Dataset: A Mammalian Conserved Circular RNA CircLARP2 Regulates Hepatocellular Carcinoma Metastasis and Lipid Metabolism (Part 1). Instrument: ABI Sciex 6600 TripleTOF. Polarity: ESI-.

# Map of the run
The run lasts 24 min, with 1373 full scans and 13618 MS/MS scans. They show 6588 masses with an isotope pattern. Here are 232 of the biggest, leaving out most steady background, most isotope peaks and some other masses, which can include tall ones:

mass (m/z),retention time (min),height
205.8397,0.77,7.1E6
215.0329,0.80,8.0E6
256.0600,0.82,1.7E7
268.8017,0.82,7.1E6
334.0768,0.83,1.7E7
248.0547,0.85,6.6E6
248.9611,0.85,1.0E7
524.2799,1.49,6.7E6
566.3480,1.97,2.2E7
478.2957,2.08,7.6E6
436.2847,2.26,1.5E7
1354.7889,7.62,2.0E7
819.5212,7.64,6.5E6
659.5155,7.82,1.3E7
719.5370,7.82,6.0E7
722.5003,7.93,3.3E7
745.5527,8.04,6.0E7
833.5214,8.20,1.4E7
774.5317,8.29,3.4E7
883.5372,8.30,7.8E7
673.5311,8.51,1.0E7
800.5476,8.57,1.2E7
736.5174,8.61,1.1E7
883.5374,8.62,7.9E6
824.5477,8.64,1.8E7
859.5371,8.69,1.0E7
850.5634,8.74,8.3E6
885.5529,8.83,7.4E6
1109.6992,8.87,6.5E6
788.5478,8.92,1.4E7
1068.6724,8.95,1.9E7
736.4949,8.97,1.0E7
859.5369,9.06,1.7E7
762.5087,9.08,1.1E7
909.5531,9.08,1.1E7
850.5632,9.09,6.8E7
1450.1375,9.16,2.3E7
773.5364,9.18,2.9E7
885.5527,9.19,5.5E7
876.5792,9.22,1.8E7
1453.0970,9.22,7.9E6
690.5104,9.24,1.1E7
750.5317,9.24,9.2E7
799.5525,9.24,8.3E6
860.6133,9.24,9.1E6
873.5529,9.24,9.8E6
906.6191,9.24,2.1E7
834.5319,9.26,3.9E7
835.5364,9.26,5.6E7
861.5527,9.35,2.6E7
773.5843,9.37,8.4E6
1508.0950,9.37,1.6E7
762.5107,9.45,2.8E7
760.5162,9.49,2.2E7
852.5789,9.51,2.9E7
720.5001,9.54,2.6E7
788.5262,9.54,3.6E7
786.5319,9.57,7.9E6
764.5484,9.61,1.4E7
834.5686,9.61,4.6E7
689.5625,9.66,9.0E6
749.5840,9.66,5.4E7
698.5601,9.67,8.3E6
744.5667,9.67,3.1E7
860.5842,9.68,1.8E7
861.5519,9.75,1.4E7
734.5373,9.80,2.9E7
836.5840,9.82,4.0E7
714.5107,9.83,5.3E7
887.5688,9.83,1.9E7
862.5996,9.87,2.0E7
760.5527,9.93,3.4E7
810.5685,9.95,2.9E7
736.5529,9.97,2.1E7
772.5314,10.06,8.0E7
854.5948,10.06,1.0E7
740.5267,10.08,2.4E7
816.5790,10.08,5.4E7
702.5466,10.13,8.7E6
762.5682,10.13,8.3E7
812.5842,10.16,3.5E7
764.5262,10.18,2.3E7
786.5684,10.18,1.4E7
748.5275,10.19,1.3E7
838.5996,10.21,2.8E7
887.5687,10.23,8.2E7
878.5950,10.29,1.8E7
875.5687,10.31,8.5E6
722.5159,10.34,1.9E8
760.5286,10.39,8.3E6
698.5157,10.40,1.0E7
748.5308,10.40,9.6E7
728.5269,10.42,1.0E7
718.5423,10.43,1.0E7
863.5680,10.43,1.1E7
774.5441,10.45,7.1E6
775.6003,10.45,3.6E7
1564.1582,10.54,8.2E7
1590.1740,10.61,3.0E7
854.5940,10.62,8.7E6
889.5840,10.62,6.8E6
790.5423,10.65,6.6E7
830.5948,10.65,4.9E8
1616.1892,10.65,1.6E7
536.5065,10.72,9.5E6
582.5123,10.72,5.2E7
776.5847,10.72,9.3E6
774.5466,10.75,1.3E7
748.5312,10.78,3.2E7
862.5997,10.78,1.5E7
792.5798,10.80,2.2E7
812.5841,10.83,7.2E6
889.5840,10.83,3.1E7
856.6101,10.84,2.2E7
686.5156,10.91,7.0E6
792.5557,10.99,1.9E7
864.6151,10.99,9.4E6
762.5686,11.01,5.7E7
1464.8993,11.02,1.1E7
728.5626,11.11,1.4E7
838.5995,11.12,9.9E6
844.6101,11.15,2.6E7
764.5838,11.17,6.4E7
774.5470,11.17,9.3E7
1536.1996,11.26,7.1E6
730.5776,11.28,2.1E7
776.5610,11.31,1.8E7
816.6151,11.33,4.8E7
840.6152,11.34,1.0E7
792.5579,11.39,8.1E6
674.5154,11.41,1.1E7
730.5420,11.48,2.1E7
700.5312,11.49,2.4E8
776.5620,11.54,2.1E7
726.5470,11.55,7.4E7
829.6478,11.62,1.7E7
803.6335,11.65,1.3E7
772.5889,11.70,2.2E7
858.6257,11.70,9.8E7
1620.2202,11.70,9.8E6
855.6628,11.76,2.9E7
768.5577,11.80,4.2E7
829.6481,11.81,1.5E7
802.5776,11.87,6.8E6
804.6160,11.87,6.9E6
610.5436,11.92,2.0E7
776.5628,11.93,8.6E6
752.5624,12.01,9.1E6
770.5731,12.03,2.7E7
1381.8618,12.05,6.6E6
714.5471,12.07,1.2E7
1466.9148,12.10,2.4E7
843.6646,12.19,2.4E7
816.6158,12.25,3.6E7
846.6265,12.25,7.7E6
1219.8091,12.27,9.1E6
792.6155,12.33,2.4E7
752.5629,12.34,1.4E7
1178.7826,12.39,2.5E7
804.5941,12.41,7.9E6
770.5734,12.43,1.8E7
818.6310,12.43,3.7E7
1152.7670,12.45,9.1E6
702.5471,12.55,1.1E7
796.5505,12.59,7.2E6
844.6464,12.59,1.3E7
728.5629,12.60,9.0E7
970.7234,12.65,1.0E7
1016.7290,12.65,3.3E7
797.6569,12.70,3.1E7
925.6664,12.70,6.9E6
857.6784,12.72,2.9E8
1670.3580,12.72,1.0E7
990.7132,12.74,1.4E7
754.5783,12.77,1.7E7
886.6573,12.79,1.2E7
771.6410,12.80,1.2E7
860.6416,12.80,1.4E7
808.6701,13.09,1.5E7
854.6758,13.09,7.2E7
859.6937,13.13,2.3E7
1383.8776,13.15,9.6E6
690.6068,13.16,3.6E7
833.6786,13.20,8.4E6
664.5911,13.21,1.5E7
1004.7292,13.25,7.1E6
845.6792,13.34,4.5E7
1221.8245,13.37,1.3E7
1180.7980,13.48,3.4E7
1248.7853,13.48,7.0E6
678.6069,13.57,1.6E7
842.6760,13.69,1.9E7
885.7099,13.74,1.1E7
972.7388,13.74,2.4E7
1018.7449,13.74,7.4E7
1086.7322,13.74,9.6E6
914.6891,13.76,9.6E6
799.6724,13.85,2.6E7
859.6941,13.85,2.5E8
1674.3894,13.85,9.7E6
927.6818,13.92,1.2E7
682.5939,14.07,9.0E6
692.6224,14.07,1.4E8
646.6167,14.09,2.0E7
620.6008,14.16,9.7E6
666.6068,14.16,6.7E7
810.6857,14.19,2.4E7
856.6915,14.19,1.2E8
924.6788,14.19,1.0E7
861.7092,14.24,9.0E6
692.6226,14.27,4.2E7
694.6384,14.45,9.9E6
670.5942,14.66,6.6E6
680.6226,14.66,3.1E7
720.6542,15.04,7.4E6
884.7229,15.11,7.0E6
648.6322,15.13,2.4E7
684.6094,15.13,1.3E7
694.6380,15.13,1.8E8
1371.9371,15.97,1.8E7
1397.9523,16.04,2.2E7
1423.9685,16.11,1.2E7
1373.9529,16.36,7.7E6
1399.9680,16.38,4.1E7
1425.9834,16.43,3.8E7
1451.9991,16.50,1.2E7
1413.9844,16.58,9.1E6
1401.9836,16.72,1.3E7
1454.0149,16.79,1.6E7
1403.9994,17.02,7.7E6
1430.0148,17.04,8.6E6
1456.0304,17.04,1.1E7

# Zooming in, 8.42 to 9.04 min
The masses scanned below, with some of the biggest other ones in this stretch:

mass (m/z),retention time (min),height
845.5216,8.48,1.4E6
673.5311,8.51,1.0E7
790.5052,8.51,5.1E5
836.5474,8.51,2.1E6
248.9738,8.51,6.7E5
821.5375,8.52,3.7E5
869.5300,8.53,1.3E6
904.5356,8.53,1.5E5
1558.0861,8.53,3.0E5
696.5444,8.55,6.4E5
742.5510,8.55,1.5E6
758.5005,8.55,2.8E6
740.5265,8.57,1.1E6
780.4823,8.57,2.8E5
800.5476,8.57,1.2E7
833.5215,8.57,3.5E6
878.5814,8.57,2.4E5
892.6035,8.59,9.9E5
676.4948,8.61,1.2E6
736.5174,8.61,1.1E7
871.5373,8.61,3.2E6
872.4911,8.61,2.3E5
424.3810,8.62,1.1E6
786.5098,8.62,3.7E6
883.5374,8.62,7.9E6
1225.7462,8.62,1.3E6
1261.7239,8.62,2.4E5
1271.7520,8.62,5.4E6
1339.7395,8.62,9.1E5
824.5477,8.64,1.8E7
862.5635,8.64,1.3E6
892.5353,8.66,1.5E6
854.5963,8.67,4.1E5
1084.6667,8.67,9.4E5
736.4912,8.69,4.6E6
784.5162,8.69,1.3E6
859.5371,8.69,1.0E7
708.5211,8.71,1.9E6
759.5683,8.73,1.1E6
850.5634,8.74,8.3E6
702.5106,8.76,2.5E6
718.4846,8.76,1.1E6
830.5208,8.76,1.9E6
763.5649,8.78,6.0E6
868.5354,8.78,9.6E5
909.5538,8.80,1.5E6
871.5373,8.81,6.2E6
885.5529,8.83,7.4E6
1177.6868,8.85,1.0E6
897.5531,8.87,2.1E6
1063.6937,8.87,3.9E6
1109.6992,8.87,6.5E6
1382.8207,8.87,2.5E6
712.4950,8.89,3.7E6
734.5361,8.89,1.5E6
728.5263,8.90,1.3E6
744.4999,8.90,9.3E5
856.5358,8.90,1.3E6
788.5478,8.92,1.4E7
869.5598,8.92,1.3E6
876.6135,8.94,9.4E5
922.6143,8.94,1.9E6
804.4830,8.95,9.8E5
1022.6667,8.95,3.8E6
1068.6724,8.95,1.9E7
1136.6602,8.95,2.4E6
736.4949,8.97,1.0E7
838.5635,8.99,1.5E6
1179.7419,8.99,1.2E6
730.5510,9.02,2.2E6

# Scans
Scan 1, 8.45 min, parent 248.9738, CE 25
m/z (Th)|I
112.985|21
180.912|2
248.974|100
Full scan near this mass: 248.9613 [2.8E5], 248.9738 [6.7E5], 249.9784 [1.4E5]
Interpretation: Likely inorganic or metal-containing ion.

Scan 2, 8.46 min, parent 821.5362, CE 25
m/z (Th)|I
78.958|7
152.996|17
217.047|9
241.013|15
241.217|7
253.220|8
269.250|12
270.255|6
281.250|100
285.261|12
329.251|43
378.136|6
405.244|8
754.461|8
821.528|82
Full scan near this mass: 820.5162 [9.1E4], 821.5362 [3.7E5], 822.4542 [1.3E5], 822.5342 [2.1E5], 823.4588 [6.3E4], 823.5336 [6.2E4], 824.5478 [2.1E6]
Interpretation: The fragments point to phosphatidylglycerol (or its isomer BMP): PG 18:1_22:5, C46H79O10P, [M-H]-.
Peak assignments:
  78.958: O3P-
  152.996: C3H6O5P-
  241.013: C6H10O8P-
  269.250: C17H33O2-
  281.250: C18H33O2-
  405.244: C27H33O3-
  821.528: precursor

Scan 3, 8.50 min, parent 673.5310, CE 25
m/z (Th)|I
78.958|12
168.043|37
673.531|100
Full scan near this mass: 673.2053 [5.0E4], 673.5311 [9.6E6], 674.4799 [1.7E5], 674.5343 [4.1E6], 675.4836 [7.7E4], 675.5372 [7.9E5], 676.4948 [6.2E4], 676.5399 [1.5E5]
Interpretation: Ion C37H74N2O6P-, likely [M-H]- of C37H75N2O6P; structure open.
Peak assignments:
  168.043: C4H11NO4P-
  673.531: precursor

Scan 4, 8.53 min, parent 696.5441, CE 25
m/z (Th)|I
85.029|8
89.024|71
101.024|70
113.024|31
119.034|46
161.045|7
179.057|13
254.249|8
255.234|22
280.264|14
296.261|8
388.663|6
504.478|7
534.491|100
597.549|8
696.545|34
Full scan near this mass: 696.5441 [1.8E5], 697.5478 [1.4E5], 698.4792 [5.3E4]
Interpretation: [M-H]- of HexCer 34:2;O2, C40H75NO8.

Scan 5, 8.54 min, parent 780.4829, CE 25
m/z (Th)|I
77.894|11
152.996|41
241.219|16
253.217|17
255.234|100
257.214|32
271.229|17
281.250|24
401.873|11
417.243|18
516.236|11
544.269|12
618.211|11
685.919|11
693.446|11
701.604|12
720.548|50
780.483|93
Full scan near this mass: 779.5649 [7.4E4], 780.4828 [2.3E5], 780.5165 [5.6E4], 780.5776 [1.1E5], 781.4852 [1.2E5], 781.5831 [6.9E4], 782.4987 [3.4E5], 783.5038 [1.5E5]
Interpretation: Likely the lipid PS 34:2 (C40H74NO10P, [M+Na-2H]-). Another ion of the same compound would help confirm this.
Peak assignments:
  241.219: C15H29O2-
  253.217: C16H29O2-
  255.234: C16H31O2-
  257.214: C15H29O3-
  271.229: C16H31O3-
  281.250: C18H33O2-
  516.236: C22H40NNaO9P-
  780.483: precursor

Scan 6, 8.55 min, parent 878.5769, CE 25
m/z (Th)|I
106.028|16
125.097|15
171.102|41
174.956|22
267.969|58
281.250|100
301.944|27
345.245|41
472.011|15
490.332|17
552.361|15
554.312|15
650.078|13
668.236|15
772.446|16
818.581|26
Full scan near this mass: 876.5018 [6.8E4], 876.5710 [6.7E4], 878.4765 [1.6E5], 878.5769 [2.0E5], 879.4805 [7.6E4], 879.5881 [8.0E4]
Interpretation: A weak lead: PC 40:7, C48H82NO8P, [M+HCOO]-. The selected precursor is its M+2 isotope peak.

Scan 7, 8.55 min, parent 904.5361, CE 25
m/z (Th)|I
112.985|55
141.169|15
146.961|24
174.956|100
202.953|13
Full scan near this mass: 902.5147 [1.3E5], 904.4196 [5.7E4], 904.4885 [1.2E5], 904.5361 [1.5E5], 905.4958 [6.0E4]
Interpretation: Tentative composition C47H80NNaO12P-. Another ion of the same compound would help confirm this. The spectrum may be mixed.

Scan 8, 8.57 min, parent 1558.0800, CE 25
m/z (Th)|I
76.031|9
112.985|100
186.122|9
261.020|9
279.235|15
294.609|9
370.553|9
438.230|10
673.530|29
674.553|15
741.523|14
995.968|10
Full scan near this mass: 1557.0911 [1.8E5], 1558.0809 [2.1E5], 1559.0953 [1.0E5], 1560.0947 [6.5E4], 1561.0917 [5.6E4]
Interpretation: Tentative composition C89H155O17P2-. Much of the strong signal is not assigned to this ion.

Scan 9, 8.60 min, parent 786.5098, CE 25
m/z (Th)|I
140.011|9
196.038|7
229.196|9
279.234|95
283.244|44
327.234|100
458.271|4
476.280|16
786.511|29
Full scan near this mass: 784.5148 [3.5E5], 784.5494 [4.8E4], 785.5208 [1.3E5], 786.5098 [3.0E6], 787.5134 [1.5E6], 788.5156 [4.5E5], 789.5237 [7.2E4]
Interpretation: phosphatidylethanolamine; PE 18:2_22:6; C45H74NO8P; [M-H]-.
Peak assignments:
  140.011: C2H7NO4P-
  196.038: C5H11NO5P-
  229.196: C17H25-
  279.234: C18H31O2-
  283.244: C21H31-
  327.234: C22H31O2-
  476.280: C23H43NO7P-
  786.511: precursor

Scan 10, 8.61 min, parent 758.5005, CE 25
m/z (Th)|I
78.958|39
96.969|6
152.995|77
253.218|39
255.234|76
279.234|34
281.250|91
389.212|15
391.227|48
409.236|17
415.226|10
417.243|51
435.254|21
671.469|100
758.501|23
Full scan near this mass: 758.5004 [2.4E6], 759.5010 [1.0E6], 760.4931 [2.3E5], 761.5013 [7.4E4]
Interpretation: Elutes with scan 5, and the two masses fit one molecule, C40H74NO10P, as [M+Na-2H]- there and [M-H]- here. PS 34:2, C40H74NO10P, [M-H]-; phosphatidylserine by its class-specific fragments.
Peak assignments:
  96.969: H2O4P-
  152.995: C3H6O5P-
  253.218: C16H29O2-
  255.234: C16H31O2-
  279.234: C18H31O2-
  281.250: C18H33O2-
  389.212: C19H34O6P-
  391.227: C19H36O6P-
  415.226: C21H36O6P-
  417.243: C21H38O6P-
  435.254: C21H40O7P-
  671.469: C37H68O8P- (C3H5NO2 lost)
  758.501: precursor

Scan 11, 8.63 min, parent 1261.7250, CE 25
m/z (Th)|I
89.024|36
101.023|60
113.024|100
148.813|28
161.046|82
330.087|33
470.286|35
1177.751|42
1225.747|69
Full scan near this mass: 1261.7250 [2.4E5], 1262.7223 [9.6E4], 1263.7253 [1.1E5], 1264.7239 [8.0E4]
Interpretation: [M+Cl]- of C60H110N2O23; a weak lead is CCCCCCCCCCCCCC=CC(O)C(COC1OC(CO)C(OC2OC(CO)C(OC3OC(CO)C(O)C(O)C3NC(C)=O)C(OC3OC(CO)C(O)C(O)C3O)C2O)C(O)C1O)NC(=O)CCCCCCCCCCCCCCC or something close to it. Another ion of the same compound would help confirm this.
Peak assignments:
  89.024: C3H5O3-
  113.024: C5H5O3-
  161.046: C6H9O5-
  330.087: C16H14N2O6-•
  1225.747: C60H109N2O23- (HCl lost)

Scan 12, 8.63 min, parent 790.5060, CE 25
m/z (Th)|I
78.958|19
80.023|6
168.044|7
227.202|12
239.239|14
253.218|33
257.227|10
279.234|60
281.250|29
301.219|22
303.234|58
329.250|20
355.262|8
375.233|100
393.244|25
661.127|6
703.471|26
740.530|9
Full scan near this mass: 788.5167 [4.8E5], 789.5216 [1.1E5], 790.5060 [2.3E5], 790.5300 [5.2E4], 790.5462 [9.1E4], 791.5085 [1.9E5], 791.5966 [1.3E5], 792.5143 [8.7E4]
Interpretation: [M-H]- of PS O-38:7, C44H74NO9P.
Peak assignments:
  168.044: C4H11NO4P-
  227.202: C14H27O2-
  239.239: C16H31O-
  253.218: C16H29O2-
  257.227: C19H29-
  279.234: C18H31O2-
  281.250: C18H33O2-
  303.234: C20H31O2-
  329.250: C22H33O2-
  355.262: C17H40O5P-
  375.233: C19H36O5P-
  393.244: C26H33O3-

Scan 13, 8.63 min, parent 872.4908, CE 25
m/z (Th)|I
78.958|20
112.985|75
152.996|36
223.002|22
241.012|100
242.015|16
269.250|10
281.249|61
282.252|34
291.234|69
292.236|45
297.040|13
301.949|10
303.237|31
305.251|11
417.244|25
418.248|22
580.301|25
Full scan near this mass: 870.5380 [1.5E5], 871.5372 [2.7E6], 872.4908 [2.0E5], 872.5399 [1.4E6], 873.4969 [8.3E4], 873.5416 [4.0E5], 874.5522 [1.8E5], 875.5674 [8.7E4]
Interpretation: Elutes with scan 5, and the two masses fit one molecule, C40H74NO10P, as [M+Na-2H]- there and [M+CF3COO]- here. A weak lead: PS 34:2, C40H74NO10P, [M+CF3COO]-. Another ion of the same compound would help confirm this. The spectrum may be mixed.
Peak assignments:
  281.249: C18H33O2-
  291.234: C19H31O2-
  297.040: C6H15FO10P-
  303.237: C20H30FN-•
  305.251: C17H34FO3-

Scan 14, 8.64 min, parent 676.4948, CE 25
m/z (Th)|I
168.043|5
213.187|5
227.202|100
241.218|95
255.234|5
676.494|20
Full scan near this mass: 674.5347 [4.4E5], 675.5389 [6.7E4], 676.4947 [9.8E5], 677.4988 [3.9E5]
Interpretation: Composition C36H71NO8P-; not identified further.
Peak assignments:
  168.043: C4H11NO4P-
  213.187: C13H25O2-
  227.202: C14H27O2-
  241.218: C15H29O2-
  255.234: C16H31O2-
  676.494: precursor

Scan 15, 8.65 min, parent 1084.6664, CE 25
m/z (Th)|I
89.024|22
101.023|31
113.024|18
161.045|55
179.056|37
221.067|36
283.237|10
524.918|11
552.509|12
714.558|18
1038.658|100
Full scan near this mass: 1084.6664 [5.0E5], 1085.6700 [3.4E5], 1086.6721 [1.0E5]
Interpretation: Tentative composition C53H98NO21-. Another ion of the same compound would help confirm this.

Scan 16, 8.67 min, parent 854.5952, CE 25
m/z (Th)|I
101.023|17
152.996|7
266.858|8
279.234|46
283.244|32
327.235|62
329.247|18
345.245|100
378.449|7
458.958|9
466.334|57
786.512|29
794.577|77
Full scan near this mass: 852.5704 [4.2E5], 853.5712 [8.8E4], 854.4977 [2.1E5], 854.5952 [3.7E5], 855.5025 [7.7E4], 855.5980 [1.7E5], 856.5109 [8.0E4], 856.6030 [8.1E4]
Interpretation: Likely the lipid PC O-38:5;O (C46H84NO8P, [M+HCOO]-).
Peak assignments:
  152.996: C3H6O5P-
  279.234: C18H31O2-
  283.244: C21H31-
  327.235: C22H31O2-
  345.245: C22H33O3-
  466.334: C30H44NO3-

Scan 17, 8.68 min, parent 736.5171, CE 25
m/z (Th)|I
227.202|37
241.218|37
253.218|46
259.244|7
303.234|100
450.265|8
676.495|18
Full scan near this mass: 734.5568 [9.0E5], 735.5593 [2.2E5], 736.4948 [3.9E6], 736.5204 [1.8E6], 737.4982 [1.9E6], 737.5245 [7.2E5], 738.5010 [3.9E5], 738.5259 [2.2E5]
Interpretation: Ion C38H75NO10P-, likely [M+HCOO]- of C37H74NO8P; structure open. This scan alone may not settle the call. The spectrum may be mixed.
Peak assignments:
  227.202: C14H27O2-
  241.218: C15H29O2-
  253.218: C16H29O2-
  259.244: C19H31-
  303.234: C20H31O2-
  450.265: C21H41NO7P-
  676.495: C36H71NO8P- (C2H4O2 lost)

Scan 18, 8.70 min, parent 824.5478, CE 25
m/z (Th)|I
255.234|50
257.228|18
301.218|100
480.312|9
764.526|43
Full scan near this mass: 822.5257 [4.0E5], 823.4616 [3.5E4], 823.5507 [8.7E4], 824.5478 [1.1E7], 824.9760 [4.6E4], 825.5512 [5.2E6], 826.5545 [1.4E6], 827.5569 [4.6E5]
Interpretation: Lipid: PC 16:0_20:5 (C44H78NO8P, [M+HCOO]-).
Peak assignments:
  255.234: C16H31O2-
  257.228: C19H29-
  301.218: C20H29O2-
  480.312: C23H47NO7P-
  764.526: C43H75NO8P- (C2H4O2 lost)

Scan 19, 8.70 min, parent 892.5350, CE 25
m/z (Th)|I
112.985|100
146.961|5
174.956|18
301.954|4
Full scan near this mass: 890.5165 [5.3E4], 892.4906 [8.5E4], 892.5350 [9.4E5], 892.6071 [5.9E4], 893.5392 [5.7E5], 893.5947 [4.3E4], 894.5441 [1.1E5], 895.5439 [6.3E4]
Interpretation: Elutes with scan 18, and together they fit one molecule, C44H78NO8P, as [M+HCOO]- there and [M+HCOO+HCOONa]- here. That would make the ion C46H80NNaO12P-.

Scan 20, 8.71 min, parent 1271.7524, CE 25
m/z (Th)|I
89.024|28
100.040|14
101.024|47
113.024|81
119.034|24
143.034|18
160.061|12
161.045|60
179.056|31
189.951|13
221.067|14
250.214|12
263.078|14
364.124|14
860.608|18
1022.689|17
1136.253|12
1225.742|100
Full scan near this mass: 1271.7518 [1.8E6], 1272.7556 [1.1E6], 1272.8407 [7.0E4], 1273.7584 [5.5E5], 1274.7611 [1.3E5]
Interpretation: Comes out with scan 11, and the two masses fit one molecule, C60H110N2O23, as [M+Cl]- there and [M+HCOO]- here. So this ion is probably C61H111N2O25-.
Peak assignments:
  100.040: C4H6NO2-
  113.024: C5H5O3-
  119.034: C4H7O4-
  161.045: C6H9O5-
  179.056: C6H11O6-
  221.067: C8H13O7-
  263.078: C10H15O8-
  1022.689: C49H100NO20-

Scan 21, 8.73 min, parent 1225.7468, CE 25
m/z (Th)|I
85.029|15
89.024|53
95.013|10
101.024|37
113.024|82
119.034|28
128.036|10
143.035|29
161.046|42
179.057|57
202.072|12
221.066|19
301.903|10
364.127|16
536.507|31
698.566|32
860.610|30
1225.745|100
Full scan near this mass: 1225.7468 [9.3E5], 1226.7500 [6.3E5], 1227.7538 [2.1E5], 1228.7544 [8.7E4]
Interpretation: Comes out with scan 11, and the two masses fit one molecule, C60H110N2O23, as [M+Cl]- there and [M-H]- here. [M-H]- of C60H110N2O23; a weak lead is CCCCCCCCCCCCCC=CC(O)C(COC1OC(CO)C(OC2OC(CO)C(OC3OC(CO)C(O)C(O)C3NC(C)=O)C(OC3OC(CO)C(O)C(O)C3O)C2O)C(O)C1O)NC(=O)CCCCCCCCCCCCCCC or something close to it.
Peak assignments:
  95.013: C5H3O2-
  113.024: C5H5O3-
  128.036: C5H6NO3-
  143.035: C6H7O4-
  161.046: C6H9O5-
  179.057: C6H11O6-
  202.072: C8H12NO5-
  221.066: C8H13O7-
  364.127: C29H16-•
  1225.745: precursor

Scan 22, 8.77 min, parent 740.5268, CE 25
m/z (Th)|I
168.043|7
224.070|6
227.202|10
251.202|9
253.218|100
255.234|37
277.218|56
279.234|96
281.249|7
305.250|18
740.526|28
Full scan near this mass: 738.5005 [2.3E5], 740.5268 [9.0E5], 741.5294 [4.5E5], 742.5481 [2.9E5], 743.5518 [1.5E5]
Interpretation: Composition C41H75NO8P-; not identified further.
Peak assignments:
  168.043: C4H11NO4P-
  224.070: C7H15NO5P-
  227.202: C14H27O2-
  251.202: C16H27O2-
  253.218: C16H29O2-
  255.234: C16H31O2-
  277.218: C18H29O2-
  279.234: C18H31O2-
  281.249: C18H33O2-
  305.250: C20H33O2-
  740.526: precursor

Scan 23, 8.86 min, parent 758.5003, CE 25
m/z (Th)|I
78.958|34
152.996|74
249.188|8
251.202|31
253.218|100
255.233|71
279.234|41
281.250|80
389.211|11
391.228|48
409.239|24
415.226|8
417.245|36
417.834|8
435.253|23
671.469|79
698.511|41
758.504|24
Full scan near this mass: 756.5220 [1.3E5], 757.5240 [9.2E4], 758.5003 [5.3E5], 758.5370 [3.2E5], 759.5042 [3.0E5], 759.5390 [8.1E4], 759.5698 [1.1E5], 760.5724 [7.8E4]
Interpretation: This mass peaks at the same time as that of scan 5, and together they fit one molecule, C40H74NO10P, as [M+Na-2H]- there and [M-H]- here. Level 3: PS 34:2 | C40H74NO10P | [M-H]-.
Peak assignments:
  152.996: C3H6O5P-
  251.202: C16H27O2-
  253.218: C16H29O2-
  255.233: C16H31O2-
  279.234: C18H31O2-
  281.250: C18H33O2-
  389.211: C19H34O6P-
  391.228: C26H31O3-
  409.239: C26H33O4-
  415.226: C21H36O6P-
  435.253: C21H40O7P-
  671.469: C37H68O8P- (C3H5NO2 lost)
  758.504: precursor

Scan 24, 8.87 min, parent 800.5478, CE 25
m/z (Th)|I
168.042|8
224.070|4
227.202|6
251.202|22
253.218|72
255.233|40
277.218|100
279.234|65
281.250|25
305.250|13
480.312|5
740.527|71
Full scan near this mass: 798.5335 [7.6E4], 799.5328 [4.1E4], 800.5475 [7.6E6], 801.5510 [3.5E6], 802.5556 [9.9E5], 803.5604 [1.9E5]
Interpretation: Lipid: PC 34:3 (C42H78NO8P, [M+HCOO]-).
Peak assignments:
  224.070: C7H15NO5P-
  227.202: C14H27O2-
  251.202: C16H27O2-
  253.218: C16H29O2-
  255.233: C16H31O2-
  277.218: C18H29O2-
  279.234: C18H31O2-
  281.250: C18H33O2-
  305.250: C20H33O2-
  480.312: C23H47NO7P-
  740.527: C41H75NO8P- (C2H4O2 lost)

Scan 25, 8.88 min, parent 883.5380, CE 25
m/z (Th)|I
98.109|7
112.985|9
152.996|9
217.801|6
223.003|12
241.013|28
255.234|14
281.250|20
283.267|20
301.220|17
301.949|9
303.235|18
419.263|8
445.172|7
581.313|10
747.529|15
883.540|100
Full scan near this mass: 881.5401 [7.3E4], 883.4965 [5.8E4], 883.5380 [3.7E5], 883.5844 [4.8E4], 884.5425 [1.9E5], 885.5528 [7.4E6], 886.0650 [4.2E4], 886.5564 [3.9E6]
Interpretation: Level 3: PI 18:1_20:4 | C47H81O13P | [M-H]-. Chain lengths come from the fragments; sn-positions and double-bond positions are open.
Peak assignments:
  152.996: C3H6O5P-
  223.003: C6H8O7P-
  241.013: C6H10O8P-
  255.234: C16H31O2-
  281.250: C18H33O2-
  883.540: precursor

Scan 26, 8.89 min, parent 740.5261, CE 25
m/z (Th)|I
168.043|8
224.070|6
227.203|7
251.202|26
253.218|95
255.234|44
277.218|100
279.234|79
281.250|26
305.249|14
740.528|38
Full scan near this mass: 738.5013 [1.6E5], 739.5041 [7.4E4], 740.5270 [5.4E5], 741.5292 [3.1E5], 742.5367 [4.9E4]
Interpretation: Elutes with scan 24, which has this ion among its fragments, so it may be a piece broken off in the ion source. Without that clue: Ion C41H75NO8P-, likely [M-H]- of C41H76NO8P; structure open. Likely class: Glycerophospholipids.
Peak assignments:
  224.070: C7H15NO5P-
  227.203: C14H27O2-
  251.202: C16H27O2-
  253.218: C16H29O2-
  255.234: C16H31O2-
  277.218: C18H29O2-
  279.234: C18H31O2-
  281.250: C18H33O2-
  305.249: C20H33O2-
  740.528: precursor
Possible structures for C41H76NO8P [M-H]- (probability):
  CCCCCC=CCC=CCCCCCCCC(=O)OCC(COP(=O)(O)OCCN(C)C)OC(=O)CCCCCCCC=CCCCCCC, p=13%
  CCCCCC=CCC=CCCCCCCCC(=O)OC(COC(=O)CCCCCCCC=CCCCCCC)COP(=O)(O)OCCN(C)C, p=5%
  none of these, p=82%

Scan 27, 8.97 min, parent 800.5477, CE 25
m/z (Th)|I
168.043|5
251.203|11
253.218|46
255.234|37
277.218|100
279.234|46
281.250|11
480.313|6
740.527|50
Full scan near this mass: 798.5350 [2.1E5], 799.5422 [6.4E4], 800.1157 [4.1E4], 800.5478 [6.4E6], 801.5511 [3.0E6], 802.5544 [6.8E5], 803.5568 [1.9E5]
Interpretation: PC 34:3, C42H78NO8P, [M+HCOO]-; phosphatidylcholine by its class-specific fragments. Only the total of carbons and double bonds is known.
Peak assignments:
  168.043: C4H11NO4P-
  251.203: C16H27O2-
  253.218: C16H29O2-
  255.234: C16H31O2-
  277.218: C18H29O2-
  279.234: C18H31O2-
  281.250: C18H33O2-
  740.527: C41H75NO8P- (C2H4O2 lost)

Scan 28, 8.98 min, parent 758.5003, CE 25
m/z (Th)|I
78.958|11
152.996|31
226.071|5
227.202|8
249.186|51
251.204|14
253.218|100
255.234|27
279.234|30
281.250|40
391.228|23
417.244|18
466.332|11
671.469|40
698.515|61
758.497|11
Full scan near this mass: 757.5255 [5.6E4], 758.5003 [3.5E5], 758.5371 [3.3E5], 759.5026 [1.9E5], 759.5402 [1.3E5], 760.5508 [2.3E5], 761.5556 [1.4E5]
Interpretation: This mass peaks at the same time as that of scan 5, and together they fit one molecule, C40H74NO10P, as [M+Na-2H]- there and [M-H]- here. Level 3: PS 34:2 | C40H74NO10P | [M-H]-.
Peak assignments:
  152.996: C3H6O5P-
  227.202: C14H27O2-
  249.186: C16H25O2-
  253.218: C16H29O2-
  255.234: C16H31O2-
  279.234: C18H31O2-
  281.250: C18H33O2-
  391.228: C26H31O3-
  466.332: C23H49NO6P-
  671.469: C37H68O8P- (C3H5NO2 lost)
  758.497: precursor

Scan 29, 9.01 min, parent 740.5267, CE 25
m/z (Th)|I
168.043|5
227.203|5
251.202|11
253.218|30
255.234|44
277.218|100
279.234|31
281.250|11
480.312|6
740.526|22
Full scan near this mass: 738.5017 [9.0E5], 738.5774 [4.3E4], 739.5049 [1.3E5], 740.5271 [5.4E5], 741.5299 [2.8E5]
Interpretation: Elutes with scan 24, whose fragments include this mass, so it may be a piece broken off in the ion source. Going by this scan only: Composition C41H75NO8P-; not identified further.
Peak assignments:
  168.043: C4H11NO4P-
  227.203: C14H27O2-
  251.202: C16H27O2-
  253.218: C16H29O2-
  255.234: C16H31O2-
  277.218: C18H29O2-
  279.234: C18H31O2-
  281.250: C18H33O2-
  480.312: C23H47NO7P-
  740.526: precursor

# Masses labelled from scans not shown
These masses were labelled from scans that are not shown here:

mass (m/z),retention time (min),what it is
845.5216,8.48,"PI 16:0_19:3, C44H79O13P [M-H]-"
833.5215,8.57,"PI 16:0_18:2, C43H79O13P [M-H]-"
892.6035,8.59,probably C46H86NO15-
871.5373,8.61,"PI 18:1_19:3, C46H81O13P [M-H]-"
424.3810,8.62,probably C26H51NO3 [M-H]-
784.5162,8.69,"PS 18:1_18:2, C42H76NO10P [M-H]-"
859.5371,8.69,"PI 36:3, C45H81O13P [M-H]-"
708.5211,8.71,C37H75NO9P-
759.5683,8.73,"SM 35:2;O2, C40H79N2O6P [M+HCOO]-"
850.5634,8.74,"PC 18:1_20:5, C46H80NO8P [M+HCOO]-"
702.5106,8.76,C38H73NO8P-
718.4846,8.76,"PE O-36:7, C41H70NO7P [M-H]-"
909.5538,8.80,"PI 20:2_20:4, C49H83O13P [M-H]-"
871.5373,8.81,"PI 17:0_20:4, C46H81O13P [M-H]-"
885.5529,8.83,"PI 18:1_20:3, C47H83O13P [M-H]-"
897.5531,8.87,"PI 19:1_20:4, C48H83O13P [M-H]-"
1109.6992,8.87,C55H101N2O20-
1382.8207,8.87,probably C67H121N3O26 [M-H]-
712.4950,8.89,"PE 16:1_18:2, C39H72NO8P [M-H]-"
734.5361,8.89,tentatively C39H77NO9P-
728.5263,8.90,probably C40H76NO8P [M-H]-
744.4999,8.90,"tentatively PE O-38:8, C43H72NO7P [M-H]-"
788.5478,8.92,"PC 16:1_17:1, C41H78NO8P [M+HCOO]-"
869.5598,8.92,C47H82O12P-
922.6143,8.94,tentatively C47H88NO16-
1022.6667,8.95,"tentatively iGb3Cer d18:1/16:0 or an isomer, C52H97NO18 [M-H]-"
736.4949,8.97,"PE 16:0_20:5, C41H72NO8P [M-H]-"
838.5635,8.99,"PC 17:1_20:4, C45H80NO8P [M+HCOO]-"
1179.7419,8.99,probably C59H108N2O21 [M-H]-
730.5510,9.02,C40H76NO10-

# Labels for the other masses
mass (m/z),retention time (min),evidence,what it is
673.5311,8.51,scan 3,probably C37H75N2O6P [M-H]-
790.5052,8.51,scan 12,"PS O-38:7, C44H74NO9P [M-H]-"
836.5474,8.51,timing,probably [M-H+CH3COONa]- of the molecule that gives 800.5476 (PC 34:3)
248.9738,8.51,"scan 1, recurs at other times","probably an inorganic or metal-containing ion (perhaps background, or a peak's tail)"
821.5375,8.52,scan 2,"PG 18:1_22:5 or its isomer BMP, C46H79O10P [M-H]-"
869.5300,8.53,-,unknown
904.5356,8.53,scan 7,tentatively C47H80NNaO12P- (the spectrum may be mixed)
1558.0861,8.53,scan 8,tentatively C89H155O17P2- (the spectrum may be mixed)
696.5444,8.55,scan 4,"likely HexCer 34:2;O2, C40H75NO8 [M-H]-"
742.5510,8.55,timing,probably [M+HCOO]- of the molecule that gives 696.5444 (likely HexCer 34:2;O2)
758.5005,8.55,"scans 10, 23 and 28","PS 34:2, C40H74NO10P [M-H]-"
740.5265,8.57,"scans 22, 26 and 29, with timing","C41H75NO8P-, probably an in-source fragment of the molecule that gives 800.5476 (PC 34:3)"
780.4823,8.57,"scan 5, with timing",probably [M+Na-2H]- of the molecule that gives 758.5005 (PS 34:2)
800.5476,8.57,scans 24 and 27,"PC 34:3, C42H78NO8P [M+HCOO]-"
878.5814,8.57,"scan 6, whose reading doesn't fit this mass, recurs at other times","unknown (perhaps background, or a peak's tail)"
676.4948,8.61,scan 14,C36H71NO8P-
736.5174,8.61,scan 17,probably C37H74NO8P [M+HCOO]- (the spectrum may be mixed)
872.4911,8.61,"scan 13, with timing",probably [M+CF3COO]- of the molecule that gives 758.5005 (PS 34:2)
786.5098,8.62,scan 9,"PE 18:2_22:6, C45H74NO8P [M-H]-"
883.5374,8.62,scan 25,"PI 18:1_20:4, C47H81O13P [M-H]-"
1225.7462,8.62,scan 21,"tentatively CCCCCCCCCCCCCC=CC(O)C(COC1OC(CO)C(OC2OC(CO)C(OC3OC(CO)C(O)C(O)C3NC(C)=O)C(OC3OC(CO)C(O)C(O)C3O)C2O)C(O)C1O)NC(=O)CCCCCCCCCCCCCCC or an isomer, C60H110N2O23 [M-H]-"
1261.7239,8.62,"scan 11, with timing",probably [M+Cl]- of the molecule that gives 1225.7462 (C60H110N2O23)
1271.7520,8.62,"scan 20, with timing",probably [M+HCOO]- of the molecule that gives 1225.7462 (C60H110N2O23)
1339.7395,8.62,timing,probably [M+CF3COO]- of the molecule that gives 1225.7462 (C60H110N2O23)
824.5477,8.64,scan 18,"PC 16:0_20:5, C44H78NO8P [M+HCOO]-"
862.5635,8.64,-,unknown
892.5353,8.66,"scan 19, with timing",probably [M+HCOO+HCOONa]- of the molecule that gives 824.5477 (PC 16:0_20:5)
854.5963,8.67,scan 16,"likely PC O-38:5;O, C46H84NO8P [M+HCOO]-"
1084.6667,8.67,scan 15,tentatively C53H98NO21-
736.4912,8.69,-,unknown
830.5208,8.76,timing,probably [M+HCOO]- of the molecule that gives 784.5162 (PS 18:1_18:2)
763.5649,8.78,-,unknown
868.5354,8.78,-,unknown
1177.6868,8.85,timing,probably [M+HCOO+HCOONa]- of the molecule that gives 1109.6992 (C54H100N2O18)
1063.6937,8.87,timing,probably [M-H]- of the molecule that gives 1109.6992 (C54H100N2O18)
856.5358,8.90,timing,probably [M+HCOO+HCOONa]- of the molecule that gives 788.5478 (PC 16:1_17:1)
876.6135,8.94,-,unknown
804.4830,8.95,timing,probably [M-H+HCOONa]- of the molecule that gives 736.4949 (PE 16:0_20:5)
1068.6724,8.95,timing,probably [M+HCOO]- of the molecule that gives 1022.6667 (tentatively iGb3Cer d18:1/16:0 or an isomer)
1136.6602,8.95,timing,probably [M+CF3COO]- of the molecule that gives 1022.6667 (tentatively iGb3Cer d18:1/16:0 or an isomer)

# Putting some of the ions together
- At 8.55 min, 3 masses probably come from one molecule, PS 34:2 (C40H74NO10P): 758.5005 [M-H]-, 780.4823 [M+Na-2H]- and 872.4911 [M+CF3COO]-.
- At 8.55 min, 2 masses probably come from one molecule, likely HexCer 34:2;O2 (C40H75NO8): 696.5444 [M-H]- and 742.5510 [M+HCOO]-.
- At 8.57 min, 3 masses probably come from one molecule, PC 34:3 (C42H78NO8P): 800.5476 [M+HCOO]-, 836.5474 [M-H+CH3COONa]- and 740.5265 fragment.
- At 8.62 min, 4 masses probably come from one molecule, tentatively CCCCCCCCCCCCCC=CC(O)C(COC1OC(CO)C(OC2OC(CO)C(OC3OC(CO)C(O)C(O)C3NC(C)=O)C(OC3OC(CO)C(O)C(O)C3O)C2O)C(O)C1O)NC(=O)CCCCCCCCCCCCCCC or an isomer (C60H110N2O23): 1225.7462 [M-H]-, 1271.7520 [M+HCOO]-, 1261.7239 [M+Cl]- and 1339.7395 [M+CF3COO]-.
- At 8.64 min, 2 masses probably come from one molecule, PC 16:0_20:5 (C44H78NO8P): 824.5477 [M+HCOO]- and 892.5353 [M+HCOO+HCOONa]-.
- At 8.69 min, 2 masses probably come from one molecule, PS 18:1_18:2 (C42H76NO10P): 784.5162 [M-H]- and 830.5208 [M+HCOO]-.
- At 8.87 min, 3 masses probably come from one molecule, C54H100N2O18: 1109.6992 [M+HCOO]-, 1063.6937 [M-H]- and 1177.6868 [M+HCOO+HCOONa]-.
- At 8.92 min, 2 masses probably come from one molecule, PC 16:1_17:1 (C41H78NO8P): 788.5478 [M+HCOO]- and 856.5358 [M+HCOO+HCOONa]-.
- At 8.95 min, 3 masses probably come from one molecule, tentatively iGb3Cer d18:1/16:0 or an isomer (C52H97NO18): 1022.6667 [M-H]-, 1068.6724 [M+HCOO]- and 1136.6602 [M+CF3COO]-.
- At 8.97 min, 2 masses probably come from one molecule, PE 16:0_20:5 (C41H72NO8P): 736.4949 [M-H]- and 804.4830 [M-H+HCOONa]-.